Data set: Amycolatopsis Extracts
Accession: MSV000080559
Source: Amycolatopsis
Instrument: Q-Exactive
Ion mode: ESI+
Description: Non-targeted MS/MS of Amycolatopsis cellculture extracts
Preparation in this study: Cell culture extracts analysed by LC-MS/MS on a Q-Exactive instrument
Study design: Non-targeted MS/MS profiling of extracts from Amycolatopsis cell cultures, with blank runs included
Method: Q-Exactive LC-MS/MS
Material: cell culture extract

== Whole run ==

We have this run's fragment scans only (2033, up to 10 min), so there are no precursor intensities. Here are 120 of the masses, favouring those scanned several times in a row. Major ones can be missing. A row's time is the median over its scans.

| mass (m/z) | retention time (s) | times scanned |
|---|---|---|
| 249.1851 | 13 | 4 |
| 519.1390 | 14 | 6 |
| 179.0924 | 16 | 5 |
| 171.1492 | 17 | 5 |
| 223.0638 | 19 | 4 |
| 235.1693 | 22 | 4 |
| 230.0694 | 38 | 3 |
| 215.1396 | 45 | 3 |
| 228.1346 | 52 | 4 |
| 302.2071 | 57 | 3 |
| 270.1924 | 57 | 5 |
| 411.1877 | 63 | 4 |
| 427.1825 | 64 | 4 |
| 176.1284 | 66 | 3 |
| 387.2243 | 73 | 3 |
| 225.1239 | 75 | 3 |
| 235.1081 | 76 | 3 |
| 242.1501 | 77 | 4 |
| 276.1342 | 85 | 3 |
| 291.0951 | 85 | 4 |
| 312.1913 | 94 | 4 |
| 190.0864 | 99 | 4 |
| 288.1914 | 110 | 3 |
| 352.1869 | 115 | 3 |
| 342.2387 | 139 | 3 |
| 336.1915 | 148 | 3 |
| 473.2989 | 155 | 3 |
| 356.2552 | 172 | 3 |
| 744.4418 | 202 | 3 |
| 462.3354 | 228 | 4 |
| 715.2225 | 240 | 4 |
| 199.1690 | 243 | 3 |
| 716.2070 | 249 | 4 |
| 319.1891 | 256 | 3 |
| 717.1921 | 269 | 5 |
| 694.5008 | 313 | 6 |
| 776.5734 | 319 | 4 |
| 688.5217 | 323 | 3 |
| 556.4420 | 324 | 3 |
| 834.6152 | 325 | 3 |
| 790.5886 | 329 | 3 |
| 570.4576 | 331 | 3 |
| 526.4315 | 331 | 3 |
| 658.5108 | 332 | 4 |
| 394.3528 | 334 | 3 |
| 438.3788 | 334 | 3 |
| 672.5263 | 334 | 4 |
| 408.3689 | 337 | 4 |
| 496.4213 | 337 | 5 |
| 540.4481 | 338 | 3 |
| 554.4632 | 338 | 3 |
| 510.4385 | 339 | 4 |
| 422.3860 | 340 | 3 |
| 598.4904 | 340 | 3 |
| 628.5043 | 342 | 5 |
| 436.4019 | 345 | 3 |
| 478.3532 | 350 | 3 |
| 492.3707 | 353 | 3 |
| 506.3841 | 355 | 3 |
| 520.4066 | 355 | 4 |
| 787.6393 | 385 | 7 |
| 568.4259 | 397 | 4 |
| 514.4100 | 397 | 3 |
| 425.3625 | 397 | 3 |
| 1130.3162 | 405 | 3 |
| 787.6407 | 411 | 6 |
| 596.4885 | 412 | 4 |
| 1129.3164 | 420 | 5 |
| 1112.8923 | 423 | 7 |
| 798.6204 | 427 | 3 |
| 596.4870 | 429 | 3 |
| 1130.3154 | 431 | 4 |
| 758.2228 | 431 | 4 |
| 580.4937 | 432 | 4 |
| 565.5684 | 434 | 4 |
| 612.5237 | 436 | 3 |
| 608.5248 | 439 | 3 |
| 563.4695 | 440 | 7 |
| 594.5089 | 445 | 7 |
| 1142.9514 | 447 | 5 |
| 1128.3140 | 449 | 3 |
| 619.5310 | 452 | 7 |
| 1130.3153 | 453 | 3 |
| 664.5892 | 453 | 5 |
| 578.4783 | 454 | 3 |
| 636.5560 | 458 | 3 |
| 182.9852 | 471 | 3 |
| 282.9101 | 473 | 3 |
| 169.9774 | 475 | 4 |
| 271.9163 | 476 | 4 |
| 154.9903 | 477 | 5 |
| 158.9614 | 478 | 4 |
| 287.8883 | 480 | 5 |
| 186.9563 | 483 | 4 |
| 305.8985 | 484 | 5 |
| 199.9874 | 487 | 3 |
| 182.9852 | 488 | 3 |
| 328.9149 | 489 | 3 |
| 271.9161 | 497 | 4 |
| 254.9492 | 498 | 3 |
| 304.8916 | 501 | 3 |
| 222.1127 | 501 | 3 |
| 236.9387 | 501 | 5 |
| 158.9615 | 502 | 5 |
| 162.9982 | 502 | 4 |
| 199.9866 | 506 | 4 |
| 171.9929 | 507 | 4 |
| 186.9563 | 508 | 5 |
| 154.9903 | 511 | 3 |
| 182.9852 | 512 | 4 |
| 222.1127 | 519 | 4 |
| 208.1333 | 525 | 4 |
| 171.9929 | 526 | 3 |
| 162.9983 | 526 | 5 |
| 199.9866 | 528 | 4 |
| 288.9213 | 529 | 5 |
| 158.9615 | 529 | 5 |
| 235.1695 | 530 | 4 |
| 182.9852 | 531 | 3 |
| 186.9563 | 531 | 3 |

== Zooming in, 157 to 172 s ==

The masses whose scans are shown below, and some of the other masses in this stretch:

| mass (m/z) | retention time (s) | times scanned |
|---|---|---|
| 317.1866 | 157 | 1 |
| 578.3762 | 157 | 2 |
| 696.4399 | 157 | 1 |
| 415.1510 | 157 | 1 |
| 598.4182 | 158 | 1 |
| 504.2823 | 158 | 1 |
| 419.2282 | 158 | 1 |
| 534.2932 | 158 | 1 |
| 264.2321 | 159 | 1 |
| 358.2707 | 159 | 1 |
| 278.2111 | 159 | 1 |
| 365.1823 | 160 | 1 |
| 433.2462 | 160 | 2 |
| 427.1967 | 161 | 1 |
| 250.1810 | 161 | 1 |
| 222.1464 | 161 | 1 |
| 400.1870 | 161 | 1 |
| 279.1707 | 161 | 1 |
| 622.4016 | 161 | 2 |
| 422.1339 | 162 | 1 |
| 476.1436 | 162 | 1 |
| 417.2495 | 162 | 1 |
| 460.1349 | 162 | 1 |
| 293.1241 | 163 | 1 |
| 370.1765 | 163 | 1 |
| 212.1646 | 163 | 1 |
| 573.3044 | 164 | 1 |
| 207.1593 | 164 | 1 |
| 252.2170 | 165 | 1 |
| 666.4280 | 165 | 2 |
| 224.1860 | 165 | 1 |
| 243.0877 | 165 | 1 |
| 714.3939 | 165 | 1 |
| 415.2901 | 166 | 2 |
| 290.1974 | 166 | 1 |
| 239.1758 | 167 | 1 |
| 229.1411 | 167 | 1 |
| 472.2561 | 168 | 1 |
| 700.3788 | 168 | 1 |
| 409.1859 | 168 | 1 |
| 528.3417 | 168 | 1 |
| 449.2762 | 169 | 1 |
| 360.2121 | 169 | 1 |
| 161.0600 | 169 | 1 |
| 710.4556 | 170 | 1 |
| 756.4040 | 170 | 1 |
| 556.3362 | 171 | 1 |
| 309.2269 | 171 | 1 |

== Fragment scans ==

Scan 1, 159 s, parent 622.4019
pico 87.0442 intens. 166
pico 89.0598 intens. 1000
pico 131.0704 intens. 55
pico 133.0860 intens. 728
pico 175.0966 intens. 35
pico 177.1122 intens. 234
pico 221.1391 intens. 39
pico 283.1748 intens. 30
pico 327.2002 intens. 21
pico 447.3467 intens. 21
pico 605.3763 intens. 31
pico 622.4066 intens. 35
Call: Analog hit: dodecaethylene glycol | OCCOCCOCCOCCOCCOCCOCCOCCOCCOCCOCCOCCO | [M+NH4]+ | delta +58.0419 | +C3H6O. That gives C27H56O14 ([M+NH4]+). The scaffold is a hypothesis.
Peak assignments: 622.4066 C27H60NO14+ precursor; 605.3763 C27H57O14+ (NH3 lost); 221.1391 C10H21O5+; 177.1122 C8H17O4+; 175.0966 C8H15O4+; 133.0860 C6H13O3+; 131.0704 C6H11O3+; 89.0598 C4H9O2+; 87.0442 C4H7O2+

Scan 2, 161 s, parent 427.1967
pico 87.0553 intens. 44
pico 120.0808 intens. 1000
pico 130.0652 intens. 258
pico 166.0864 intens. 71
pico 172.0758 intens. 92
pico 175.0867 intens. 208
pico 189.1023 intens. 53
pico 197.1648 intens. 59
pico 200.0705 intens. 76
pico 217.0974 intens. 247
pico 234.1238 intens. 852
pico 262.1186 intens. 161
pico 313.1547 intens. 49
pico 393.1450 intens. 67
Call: Likely Asn-Phe-Phe, NC(=O)CC(N)C(=O)NC(Cc1ccccc1)C(=O)NC(Cc1ccccc1)C(=O)O or a close isomer (C22H26N4O5, [M+H]+). Likely class: Polypeptides.
Peak assignments: 313.1547 C18H21N2O3+; 262.1186 C13H16N3O3+; 234.1238 C12H16N3O2+; 217.0974 C12H13N2O2+; 200.0705 C12H10NO2+; 197.1648 C11H21N2O+; 189.1023 C11H13N2O+; 175.0867 C10H11N2O+; 172.0758 C11H10NO+; 166.0864 C9H12NO2+; 130.0652 C9H8N+; 120.0808 C8H10N+; 87.0553 C3H7N2O+

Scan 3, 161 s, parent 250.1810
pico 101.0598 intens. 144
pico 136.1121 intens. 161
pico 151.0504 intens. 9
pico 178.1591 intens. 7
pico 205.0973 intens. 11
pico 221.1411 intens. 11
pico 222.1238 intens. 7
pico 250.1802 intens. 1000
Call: The ion is C15H24NO2+.
Peak assignments: 250.1802 C15H24NO2+ precursor; 178.1591 C12H20N+ (C3H4O2 lost); 136.1121 C9H14N+; 101.0598 C5H9O2+

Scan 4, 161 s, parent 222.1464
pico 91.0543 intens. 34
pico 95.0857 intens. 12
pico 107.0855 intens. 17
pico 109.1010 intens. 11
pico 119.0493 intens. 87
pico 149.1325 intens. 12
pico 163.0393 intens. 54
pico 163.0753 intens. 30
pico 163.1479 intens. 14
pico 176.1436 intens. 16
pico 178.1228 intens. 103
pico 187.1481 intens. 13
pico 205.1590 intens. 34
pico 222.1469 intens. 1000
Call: Ion formula probably C11H21NNaO2+.

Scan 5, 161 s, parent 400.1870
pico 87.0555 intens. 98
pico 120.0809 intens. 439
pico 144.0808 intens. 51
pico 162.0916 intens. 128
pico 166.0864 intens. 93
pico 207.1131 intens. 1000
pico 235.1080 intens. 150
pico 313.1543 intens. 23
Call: Likely Ser-Phe-Phe, NC(CO)C(=O)NC(Cc1ccccc1)C(=O)NC(Cc1ccccc1)C(=O)O or a close isomer (C21H25N3O5, [M+H]+).
Peak assignments: 235.1080 C12H15N2O3+; 207.1131 C11H15N2O2+; 166.0864 C9H12NO2+; 162.0916 C10H12NO+; 144.0808 C10H10N+; 120.0809 C8H10N+; 87.0555 C3H7N2O+

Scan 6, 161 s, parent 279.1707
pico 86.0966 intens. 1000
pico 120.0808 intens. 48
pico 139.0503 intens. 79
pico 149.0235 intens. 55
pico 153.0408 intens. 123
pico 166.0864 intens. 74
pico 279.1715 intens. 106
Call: [M+H]+ of C15H22N2O3; a weak lead is H-Leu-Phe-OH, CC(C)CC(N)C(=O)NC(Cc1ccccc1)C(=O)O or something close to it.
Peak assignments: 279.1715 C15H23N2O3+ precursor; 166.0864 C9H12NO2+; 149.0235 C8H5O3+; 139.0503 C6H7N2O2+; 120.0808 C8H10N+; 86.0966 C5H12N+

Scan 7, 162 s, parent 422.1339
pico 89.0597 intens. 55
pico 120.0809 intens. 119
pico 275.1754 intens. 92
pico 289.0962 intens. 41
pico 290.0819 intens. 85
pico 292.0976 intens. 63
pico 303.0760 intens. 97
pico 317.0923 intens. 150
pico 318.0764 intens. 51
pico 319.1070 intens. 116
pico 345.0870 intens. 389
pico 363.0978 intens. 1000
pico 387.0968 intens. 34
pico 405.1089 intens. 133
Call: Ion formula probably C22H20N3O6+.
Peak assignments: 405.1089 C22H17N2O6+ (NH3 lost); 363.0978 C20H15N2O5+ (C2H5NO lost); 345.0870 C20H13N2O4+ (C2H7NO2 lost); 319.1070 C19H15N2O3+; 318.0764 C19H12NO4+; 317.0923 C19H13N2O3+; 303.0760 C18H11N2O3+; 292.0976 C18H14NO3+; 290.0819 C18H12NO3+; 289.0962 C18H13N2O2+; 120.0809 C8H10N+

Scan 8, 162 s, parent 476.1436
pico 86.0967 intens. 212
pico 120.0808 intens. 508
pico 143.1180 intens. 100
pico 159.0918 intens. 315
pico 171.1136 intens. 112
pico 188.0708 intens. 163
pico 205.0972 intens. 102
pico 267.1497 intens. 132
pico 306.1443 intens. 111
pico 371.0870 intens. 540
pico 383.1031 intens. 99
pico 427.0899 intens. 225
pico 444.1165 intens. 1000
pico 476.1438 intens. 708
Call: Precursor loses CH4O to 444.1165. Fragments with one fitting formula: 159.0918 C10H11N2+, 120.0808 C8H10N+, 86.0967 C5H12N+. No confident formula. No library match.

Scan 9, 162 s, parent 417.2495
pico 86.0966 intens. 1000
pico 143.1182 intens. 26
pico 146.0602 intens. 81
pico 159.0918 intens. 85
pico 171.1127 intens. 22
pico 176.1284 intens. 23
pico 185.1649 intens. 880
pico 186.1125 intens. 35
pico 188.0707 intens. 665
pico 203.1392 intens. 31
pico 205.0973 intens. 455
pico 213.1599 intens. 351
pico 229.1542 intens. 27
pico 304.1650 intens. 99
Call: [M+H]+ of C22H32N4O4; a weak lead is CCC(C)C(N)C(=O)NC(C(=O)NC(Cc1c[nH]c2ccccc12)C(=O)O)C(C)C or something close to it.
Peak assignments: 304.1650 C16H22N3O3+; 213.1599 C11H21N2O2+; 205.0973 C11H13N2O2+; 188.0707 C11H10NO2+; 185.1649 C10H21N2O+; 159.0918 C10H11N2+; 146.0602 C9H8NO+; 86.0966 C5H12N+

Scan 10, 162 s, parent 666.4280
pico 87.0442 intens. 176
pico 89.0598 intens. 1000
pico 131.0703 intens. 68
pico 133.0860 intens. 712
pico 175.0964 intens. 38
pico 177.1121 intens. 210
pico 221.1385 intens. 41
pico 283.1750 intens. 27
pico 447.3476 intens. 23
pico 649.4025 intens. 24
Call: C29H64NO15+; most likely C29H60O15 as [M+NH4]+. No structure assigned. Likely class: Organooxygen compounds.
Peak assignments: 221.1385 C10H21O5+; 177.1121 C8H17O4+; 133.0860 C6H13O3+; 131.0703 C6H11O3+; 89.0598 C4H9O2+; 87.0442 C4H7O2+
Structure candidates for C29H60O15 [M+NH4]+, most likely first: COCCOCCOCCOCCOCCOCCOCCOCCOCCOCCOCCOCCOCCOCCO, p=0.16; OCCOCCOCCOCCOCCOCCOCCCOCCOCCOCCOCCOCCOCCOCCO (in silico), p=0.06; not listed, p=0.78

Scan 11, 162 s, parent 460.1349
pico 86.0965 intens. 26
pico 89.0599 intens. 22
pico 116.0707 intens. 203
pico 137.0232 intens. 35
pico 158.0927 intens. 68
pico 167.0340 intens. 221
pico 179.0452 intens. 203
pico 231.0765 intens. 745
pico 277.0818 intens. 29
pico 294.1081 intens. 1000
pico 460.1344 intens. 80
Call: Candidate ion formulas, none certain: C21H22N3O9+ 0.75. If right, neutral C21H21N3O9, [M+H]+. If C21H22N3O9+: fragment formulas: 294.1081 C13H16N3O5+, 231.0765 C12H11N2O3+, 179.0452 C8H7N2O3+, 167.0340 C8H7O4+, 158.0927 C6H12N3O2+, 116.0707 C5H10NO2+. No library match.

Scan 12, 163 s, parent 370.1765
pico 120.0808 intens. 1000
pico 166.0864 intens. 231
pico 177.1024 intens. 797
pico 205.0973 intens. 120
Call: Likely Phe-Gly-Phe, NC(Cc1ccccc1)C(=O)NCC(=O)NC(Cc1ccccc1)C(=O)O or a close isomer (C20H23N3O4, [M+H]+).
Peak assignments: 205.0973 C11H13N2O2+; 177.1024 C10H13N2O+; 166.0864 C9H12NO2+; 120.0808 C8H10N+

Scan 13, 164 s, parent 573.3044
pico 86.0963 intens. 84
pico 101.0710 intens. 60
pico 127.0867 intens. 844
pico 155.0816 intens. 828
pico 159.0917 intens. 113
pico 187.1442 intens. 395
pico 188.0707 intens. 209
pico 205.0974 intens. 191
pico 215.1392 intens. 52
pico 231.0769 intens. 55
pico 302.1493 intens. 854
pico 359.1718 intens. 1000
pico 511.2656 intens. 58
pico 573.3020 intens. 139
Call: C28H41N6O7+; most likely C28H40N6O7 as [M+H]+. No structure assigned.
Peak assignments: 573.3020 C28H41N6O7+ precursor; 511.2656 C26H35N6O5+ (C2H6O2 lost); 359.1718 C18H23N4O4+; 302.1493 C16H20N3O3+; 231.0769 C12H11N2O3+; 215.1392 C10H19N2O3+; 205.0974 C11H13N2O2+; 188.0707 C11H10NO2+; 187.1442 C9H19N2O2+; 159.0917 C10H11N2+; 155.0816 C7H11N2O2+; 127.0867 C6H11N2O+; 101.0710 C4H9N2O+; 86.0963 C5H12N+
Structure candidates for C28H40N6O7 [M+H]+, most likely first: CC(C)CC(NC(=O)C(N)C(C)O)C(=O)NCC(=O)N1CCCC1C(=O)NC(Cc1c[nH]c2ccccc12)C(=O)O (in silico), p=0.08; CCC(C)C(NC(=O)C(Cc1c[nH]c2ccccc12)NC(=O)C(NC(=O)CNC(=O)C1CCCN1)C(C)O)C(=O)O, p=0.04; not listed, p=0.88

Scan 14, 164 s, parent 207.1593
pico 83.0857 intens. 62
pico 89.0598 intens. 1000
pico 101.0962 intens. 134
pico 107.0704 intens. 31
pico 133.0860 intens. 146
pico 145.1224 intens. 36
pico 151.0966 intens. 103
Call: The ion is C10H23O4+.
Peak assignments: 151.0966 C6H15O4+ (C4H8 lost); 133.0860 C6H13O3+ (C4H10O lost); 101.0962 C6H13O+; 89.0598 C4H9O2+; 83.0857 C6H11+

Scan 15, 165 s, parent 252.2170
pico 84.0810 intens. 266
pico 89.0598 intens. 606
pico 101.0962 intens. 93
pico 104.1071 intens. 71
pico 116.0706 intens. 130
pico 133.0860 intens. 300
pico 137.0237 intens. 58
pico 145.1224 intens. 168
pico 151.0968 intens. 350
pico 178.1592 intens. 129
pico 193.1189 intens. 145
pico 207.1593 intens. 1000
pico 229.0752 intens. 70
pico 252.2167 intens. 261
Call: The ion is C12H30NO4+.
Peak assignments: 252.2167 C12H30NO4+ precursor; 207.1593 C10H23O4+ (C2H7N lost); 151.0968 C6H15O4+; 133.0860 C6H13O3+; 101.0962 C6H13O+; 89.0598 C4H9O2+

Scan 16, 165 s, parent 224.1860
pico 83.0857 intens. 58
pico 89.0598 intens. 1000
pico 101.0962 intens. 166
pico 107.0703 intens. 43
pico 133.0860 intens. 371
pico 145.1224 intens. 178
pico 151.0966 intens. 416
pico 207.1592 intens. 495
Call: Best structure, with high confidence: Triethylene glycol monobutyl ether, CCCCOCCOCCOCCO (C10H22O4, [M+NH4]+).
Peak assignments: 207.1592 C10H23O4+ (NH3 lost); 151.0966 C6H15O4+ (*OCCOCCOCCO); 145.1224 C8H17O2+ (*CCOCCOCCCC); 107.0703 C4H11O3+ (*OCCOCCO); 101.0962 C6H13O+ (*CCOCCCC); 89.0598 C4H9O2+ (*CCOCCO); 83.0857 C6H11+
Structure candidates for C10H22O4 [M+NH4]+, most likely first: Triethylene glycol monobutyl ether, CCCCOCCOCCOCCO, p=0.96; not listed, p=0.04

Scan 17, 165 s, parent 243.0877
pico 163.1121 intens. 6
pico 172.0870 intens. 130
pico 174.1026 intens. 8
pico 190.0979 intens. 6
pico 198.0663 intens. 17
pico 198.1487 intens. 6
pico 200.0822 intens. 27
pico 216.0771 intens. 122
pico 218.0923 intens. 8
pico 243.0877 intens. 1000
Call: [M+H]+, C12H10N4O2, Cc1cc2nc3[nH]c(=O)[nH]c(=O)c3nc2cc1C, lumichrome [level 2].
Peak assignments: 243.0877 C12H11N4O2+ precursor; 216.0771 C11H10N3O2+ (HCN lost); 200.0822 C11H10N3O+ (HNCO lost); 198.0663 C11H8N3O+ (CH3NO lost); 172.0870 C10H10N3+ (C2HNO2 lost)

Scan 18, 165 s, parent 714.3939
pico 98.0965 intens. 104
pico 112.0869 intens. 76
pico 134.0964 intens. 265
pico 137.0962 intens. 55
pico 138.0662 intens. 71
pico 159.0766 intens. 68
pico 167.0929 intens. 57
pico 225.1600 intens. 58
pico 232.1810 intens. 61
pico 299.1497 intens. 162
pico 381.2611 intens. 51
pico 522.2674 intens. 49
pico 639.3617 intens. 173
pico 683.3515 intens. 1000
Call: C34H52N9O8+; most likely C34H51N9O8 as [M+H]+. No structure assigned. Likely class: Peptidomimetics.
Peak assignments: 683.3515 C33H47N8O8+ (CH5N lost); 639.3617 C32H47N8O6+ (C2H5NO2 lost); 522.2674 C23H36N7O7+; 232.1810 C14H22N3+; 225.1600 C12H21N2O2+; 167.0929 C7H11N4O+; 159.0766 C6H11N2O3+; 138.0662 C6H8N3O+; 137.0962 C9H13O+; 134.0964 C9H12N+; 112.0869 C5H10N3+; 98.0965 C6H12N+
Structure candidates for C34H51N9O8 [M+H]+, most likely first: Banyasin A, CCC=CCC1NC(=O)C(C)NC(=O)C(CC(=O)O)NC(=O)C(Cc2ccccc2)N(C)C(=O)C(CCCN=C(N)NC(=O)NC)NC(=O)C1C, p=0.44; not listed, p=0.56

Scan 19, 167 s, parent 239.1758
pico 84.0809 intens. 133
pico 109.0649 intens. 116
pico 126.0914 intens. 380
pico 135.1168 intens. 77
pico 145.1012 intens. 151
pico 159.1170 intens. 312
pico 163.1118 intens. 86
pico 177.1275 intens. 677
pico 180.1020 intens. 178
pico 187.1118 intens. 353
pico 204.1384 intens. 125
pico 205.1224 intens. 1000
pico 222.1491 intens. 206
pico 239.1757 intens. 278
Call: Ion formula probably C13H23N2O2+.
Peak assignments: 239.1757 C13H23N2O2+ precursor; 222.1491 C13H20NO2+ (NH3 lost); 204.1384 C13H18NO+ (H2O + NH3 lost); 180.1020 C10H14NO2+ (C3H9N lost); 177.1275 C12H17O+ (CH6N2O lost); 163.1118 C11H15O+ (C2H8N2O lost); 159.1170 C12H15+; 145.1012 C11H13+; 135.1168 C10H15+; 126.0914 C7H12NO+; 109.0649 C7H9O+; 84.0809 C5H10N+

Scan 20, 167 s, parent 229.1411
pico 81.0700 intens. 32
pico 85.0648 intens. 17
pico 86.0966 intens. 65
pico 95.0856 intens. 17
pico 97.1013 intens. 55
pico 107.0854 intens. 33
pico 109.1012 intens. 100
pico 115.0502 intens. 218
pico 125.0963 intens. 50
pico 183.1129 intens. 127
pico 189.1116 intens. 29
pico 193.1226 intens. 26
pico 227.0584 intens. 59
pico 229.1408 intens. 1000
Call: Elutes with scan 16, and the two masses fit one molecule, C10H22O4, as [M+NH4]+ there and [M+Na]+ here. Going by this scan only: Fragments with one fitting formula: 86.0966 C5H12N+. No confident formula. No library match.

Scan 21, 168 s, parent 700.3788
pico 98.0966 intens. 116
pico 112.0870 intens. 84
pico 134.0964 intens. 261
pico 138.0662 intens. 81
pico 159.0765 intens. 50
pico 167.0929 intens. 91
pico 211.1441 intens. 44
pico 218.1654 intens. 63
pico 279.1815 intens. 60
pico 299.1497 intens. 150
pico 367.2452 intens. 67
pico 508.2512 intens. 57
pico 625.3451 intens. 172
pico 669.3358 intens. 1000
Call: Ion formula probably C33H50N9O8+.
Peak assignments: 669.3358 C32H45N8O8+ (CH5N lost); 625.3451 C31H45N8O6+ (C2H5NO2 lost); 508.2512 C22H34N7O7+; 218.1654 C13H20N3+; 211.1441 C11H19N2O2+; 167.0929 C7H11N4O+; 159.0765 C6H11N2O3+; 138.0662 C6H8N3O+; 134.0964 C9H12N+; 112.0870 C5H10N3+; 98.0966 C6H12N+

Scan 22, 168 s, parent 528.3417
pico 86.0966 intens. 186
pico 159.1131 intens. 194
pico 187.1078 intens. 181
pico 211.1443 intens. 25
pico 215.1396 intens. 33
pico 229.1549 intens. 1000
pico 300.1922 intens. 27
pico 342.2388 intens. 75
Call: Fragments with one fitting formula: 159.1131 C7H15N2O2+, 86.0966 C5H12N+. No confident formula. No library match.

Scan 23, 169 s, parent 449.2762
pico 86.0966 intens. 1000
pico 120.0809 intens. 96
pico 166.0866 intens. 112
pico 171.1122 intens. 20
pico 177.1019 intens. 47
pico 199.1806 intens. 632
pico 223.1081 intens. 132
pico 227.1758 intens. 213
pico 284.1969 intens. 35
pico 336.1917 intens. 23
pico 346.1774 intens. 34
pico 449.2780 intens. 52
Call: C23H37N4O5+; most likely C23H36N4O5 as [M+H]+. No structure assigned. Likely class: Polypeptides.
Peak assignments: 449.2780 C23H37N4O5+ precursor; 227.1758 C12H23N2O2+; 223.1081 C11H15N2O3+; 199.1806 C11H23N2O+; 177.1019 C10H13N2O+; 166.0866 C9H12NO2+; 120.0809 C8H10N+; 86.0966 C5H12N+

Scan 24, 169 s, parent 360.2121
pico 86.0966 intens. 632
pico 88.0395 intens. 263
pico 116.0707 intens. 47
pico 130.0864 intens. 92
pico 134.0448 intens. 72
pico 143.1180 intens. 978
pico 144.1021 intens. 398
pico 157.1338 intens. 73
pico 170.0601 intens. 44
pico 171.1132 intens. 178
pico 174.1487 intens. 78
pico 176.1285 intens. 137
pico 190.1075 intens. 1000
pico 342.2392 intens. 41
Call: Ion formula probably C16H30N3O6+. The call may need more than this one scan.
Peak assignments: 190.1075 C8H16NO4+; 176.1285 C8H18NO3+; 174.1487 C9H20NO2+; 171.1132 C8H15N2O2+; 170.0601 C11H8NO+; 157.1338 C8H17N2O+; 144.1021 C7H14NO2+; 143.1180 C7H15N2O+; 134.0448 C4H8NO4+; 130.0864 C6H12NO2+; 116.0707 C5H10NO2+; 88.0395 C3H6NO2+; 86.0966 C5H12N+

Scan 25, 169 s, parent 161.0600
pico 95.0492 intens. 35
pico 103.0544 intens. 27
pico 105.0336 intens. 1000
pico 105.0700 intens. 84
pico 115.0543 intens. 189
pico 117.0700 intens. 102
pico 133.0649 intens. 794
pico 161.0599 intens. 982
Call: The ion is C10H9O2+.
Peak assignments: 161.0599 C10H9O2+ precursor; 133.0649 C9H9O+ (CO lost); 117.0700 C9H9+ (CO2 lost); 115.0543 C9H7+ (CH2O2 lost); 105.0700 C8H9+ (C2O2 lost); 105.0336 C7H5O+ (C3H4O lost)

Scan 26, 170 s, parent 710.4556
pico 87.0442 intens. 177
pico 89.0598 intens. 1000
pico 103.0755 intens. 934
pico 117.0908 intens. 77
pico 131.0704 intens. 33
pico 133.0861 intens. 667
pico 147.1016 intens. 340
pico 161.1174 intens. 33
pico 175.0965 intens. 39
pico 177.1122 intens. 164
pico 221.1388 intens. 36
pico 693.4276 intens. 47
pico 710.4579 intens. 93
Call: [M+NH4]+ of C31H64O16; best candidate, uncertain: COCCOCCOCCOCCOCCOCCOCCOCCOCCOCCOCCOCCOCCOCCOCCO.
Peak assignments: 710.4579 C31H68NO16+ precursor; 693.4276 C31H65O16+ (NH3 lost); 177.1122 C8H17O4+; 147.1016 C7H15O3+; 133.0861 C6H13O3+; 117.0908 C6H13O2+; 103.0755 C5H11O2+; 89.0598 C4H9O2+; 87.0442 C4H7O2+
Structure candidates for C31H64O16 [M+NH4]+, most likely first: COCCOCCOCCOCCOCCOCCOCCOCCOCCOCCOCCOCCOCCOCCOCCO, p=0.62; not listed, p=0.38

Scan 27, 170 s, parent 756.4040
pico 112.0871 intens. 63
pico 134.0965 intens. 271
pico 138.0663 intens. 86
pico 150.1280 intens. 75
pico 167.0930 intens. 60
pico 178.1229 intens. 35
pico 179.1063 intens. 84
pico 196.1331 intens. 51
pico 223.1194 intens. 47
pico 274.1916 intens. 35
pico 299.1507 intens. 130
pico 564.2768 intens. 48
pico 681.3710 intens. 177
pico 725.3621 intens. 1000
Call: Precursor loses CH5N to 725.3621, C2H5NO2 to 681.3710. Fragments with one fitting formula: 150.1280 C10H16N+, 134.0965 C9H12N+. No confident formula. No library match.

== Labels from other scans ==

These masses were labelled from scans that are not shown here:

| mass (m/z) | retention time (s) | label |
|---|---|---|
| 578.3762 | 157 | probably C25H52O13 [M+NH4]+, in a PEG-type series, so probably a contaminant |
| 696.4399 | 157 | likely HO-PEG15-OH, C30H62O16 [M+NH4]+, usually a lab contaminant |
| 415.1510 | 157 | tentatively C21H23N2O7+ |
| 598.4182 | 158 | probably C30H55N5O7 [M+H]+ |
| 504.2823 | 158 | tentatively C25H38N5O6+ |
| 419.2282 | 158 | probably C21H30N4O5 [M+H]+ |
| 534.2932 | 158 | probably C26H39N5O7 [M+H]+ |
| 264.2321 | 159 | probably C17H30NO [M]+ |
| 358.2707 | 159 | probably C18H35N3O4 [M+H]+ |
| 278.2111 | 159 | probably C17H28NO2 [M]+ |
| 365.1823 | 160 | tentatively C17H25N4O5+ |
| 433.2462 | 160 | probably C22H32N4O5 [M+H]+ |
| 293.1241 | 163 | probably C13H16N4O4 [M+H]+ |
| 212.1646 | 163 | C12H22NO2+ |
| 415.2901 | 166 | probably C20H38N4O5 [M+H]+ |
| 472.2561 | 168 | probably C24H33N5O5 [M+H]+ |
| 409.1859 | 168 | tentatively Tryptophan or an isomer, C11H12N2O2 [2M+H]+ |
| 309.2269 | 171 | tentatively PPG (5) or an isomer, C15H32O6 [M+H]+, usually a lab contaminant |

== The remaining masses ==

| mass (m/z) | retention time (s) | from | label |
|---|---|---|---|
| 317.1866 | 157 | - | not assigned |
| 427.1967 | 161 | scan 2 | likely Asn-Phe-Phe or an isomer, C22H26N4O5 [M+H]+ |
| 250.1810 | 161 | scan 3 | C15H24NO2+ |
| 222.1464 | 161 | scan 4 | tentatively C11H21NNaO2+ |
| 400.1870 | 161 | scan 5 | likely Ser-Phe-Phe or an isomer, C21H25N3O5 [M+H]+ |
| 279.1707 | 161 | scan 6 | tentatively H-Leu-Phe-OH or an isomer, C15H22N2O3 [M+H]+ |
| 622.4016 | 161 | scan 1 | probably C27H56O14 [M+NH4]+, in a PEG-type series, so probably a contaminant |
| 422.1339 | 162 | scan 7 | tentatively C22H20N3O6+ |
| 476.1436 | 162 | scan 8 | not assigned |
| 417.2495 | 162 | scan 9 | tentatively CCC(C)C(N)C(=O)NC(C(=O)NC(Cc1c[nH]c2ccccc12)C(=O)O)C(C)C or an isomer, C22H32N4O4 [M+H]+ |
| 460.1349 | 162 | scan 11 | not assigned |
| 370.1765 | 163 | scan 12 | likely Phe-Gly-Phe or an isomer, C20H23N3O4 [M+H]+ |
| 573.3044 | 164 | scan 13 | probably C28H40N6O7 [M+H]+ |
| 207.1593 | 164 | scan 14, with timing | probably [M+H]+ of the molecule that gives 224.1860 (Triethylene glycol monobutyl ether), usually a lab contaminant |
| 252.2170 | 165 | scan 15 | C12H30NO4+ |
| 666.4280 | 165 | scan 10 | probably C29H60O15 [M+NH4]+, in a PEG-type series, so probably a contaminant |
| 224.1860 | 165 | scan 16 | Triethylene glycol monobutyl ether, C10H22O4 [M+NH4]+, usually a lab contaminant |
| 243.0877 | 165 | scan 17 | putatively lumichrome, C12H10N4O2 [M+H]+ |
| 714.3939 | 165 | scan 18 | probably C34H51N9O8 [M+H]+ |
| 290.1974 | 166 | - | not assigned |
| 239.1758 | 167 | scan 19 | tentatively C13H23N2O2+ |
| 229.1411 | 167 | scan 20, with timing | probably [M+Na]+ of the molecule that gives 224.1860 (Triethylene glycol monobutyl ether), usually a lab contaminant |
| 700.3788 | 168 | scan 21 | tentatively C33H50N9O8+ |
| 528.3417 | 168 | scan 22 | not assigned |
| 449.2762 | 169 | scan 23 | probably C23H36N4O5 [M+H]+ |
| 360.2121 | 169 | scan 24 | tentatively C16H30N3O6+ |
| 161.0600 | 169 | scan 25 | C10H9O2+ |
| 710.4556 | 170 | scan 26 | tentatively COCCOCCOCCOCCOCCOCCOCCOCCOCCOCCOCCOCCOCCOCCOCCO, C31H64O16 [M+NH4]+, usually a lab contaminant |
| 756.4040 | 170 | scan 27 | not assigned |
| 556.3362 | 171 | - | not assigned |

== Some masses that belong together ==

- At 165 s, 3 masses probably come from one molecule, Triethylene glycol monobutyl ether (C10H22O4), usually a lab contaminant: 224.1860 [M+NH4]+, 207.1593 [M+H]+ and 229.1411 [M+Na]+.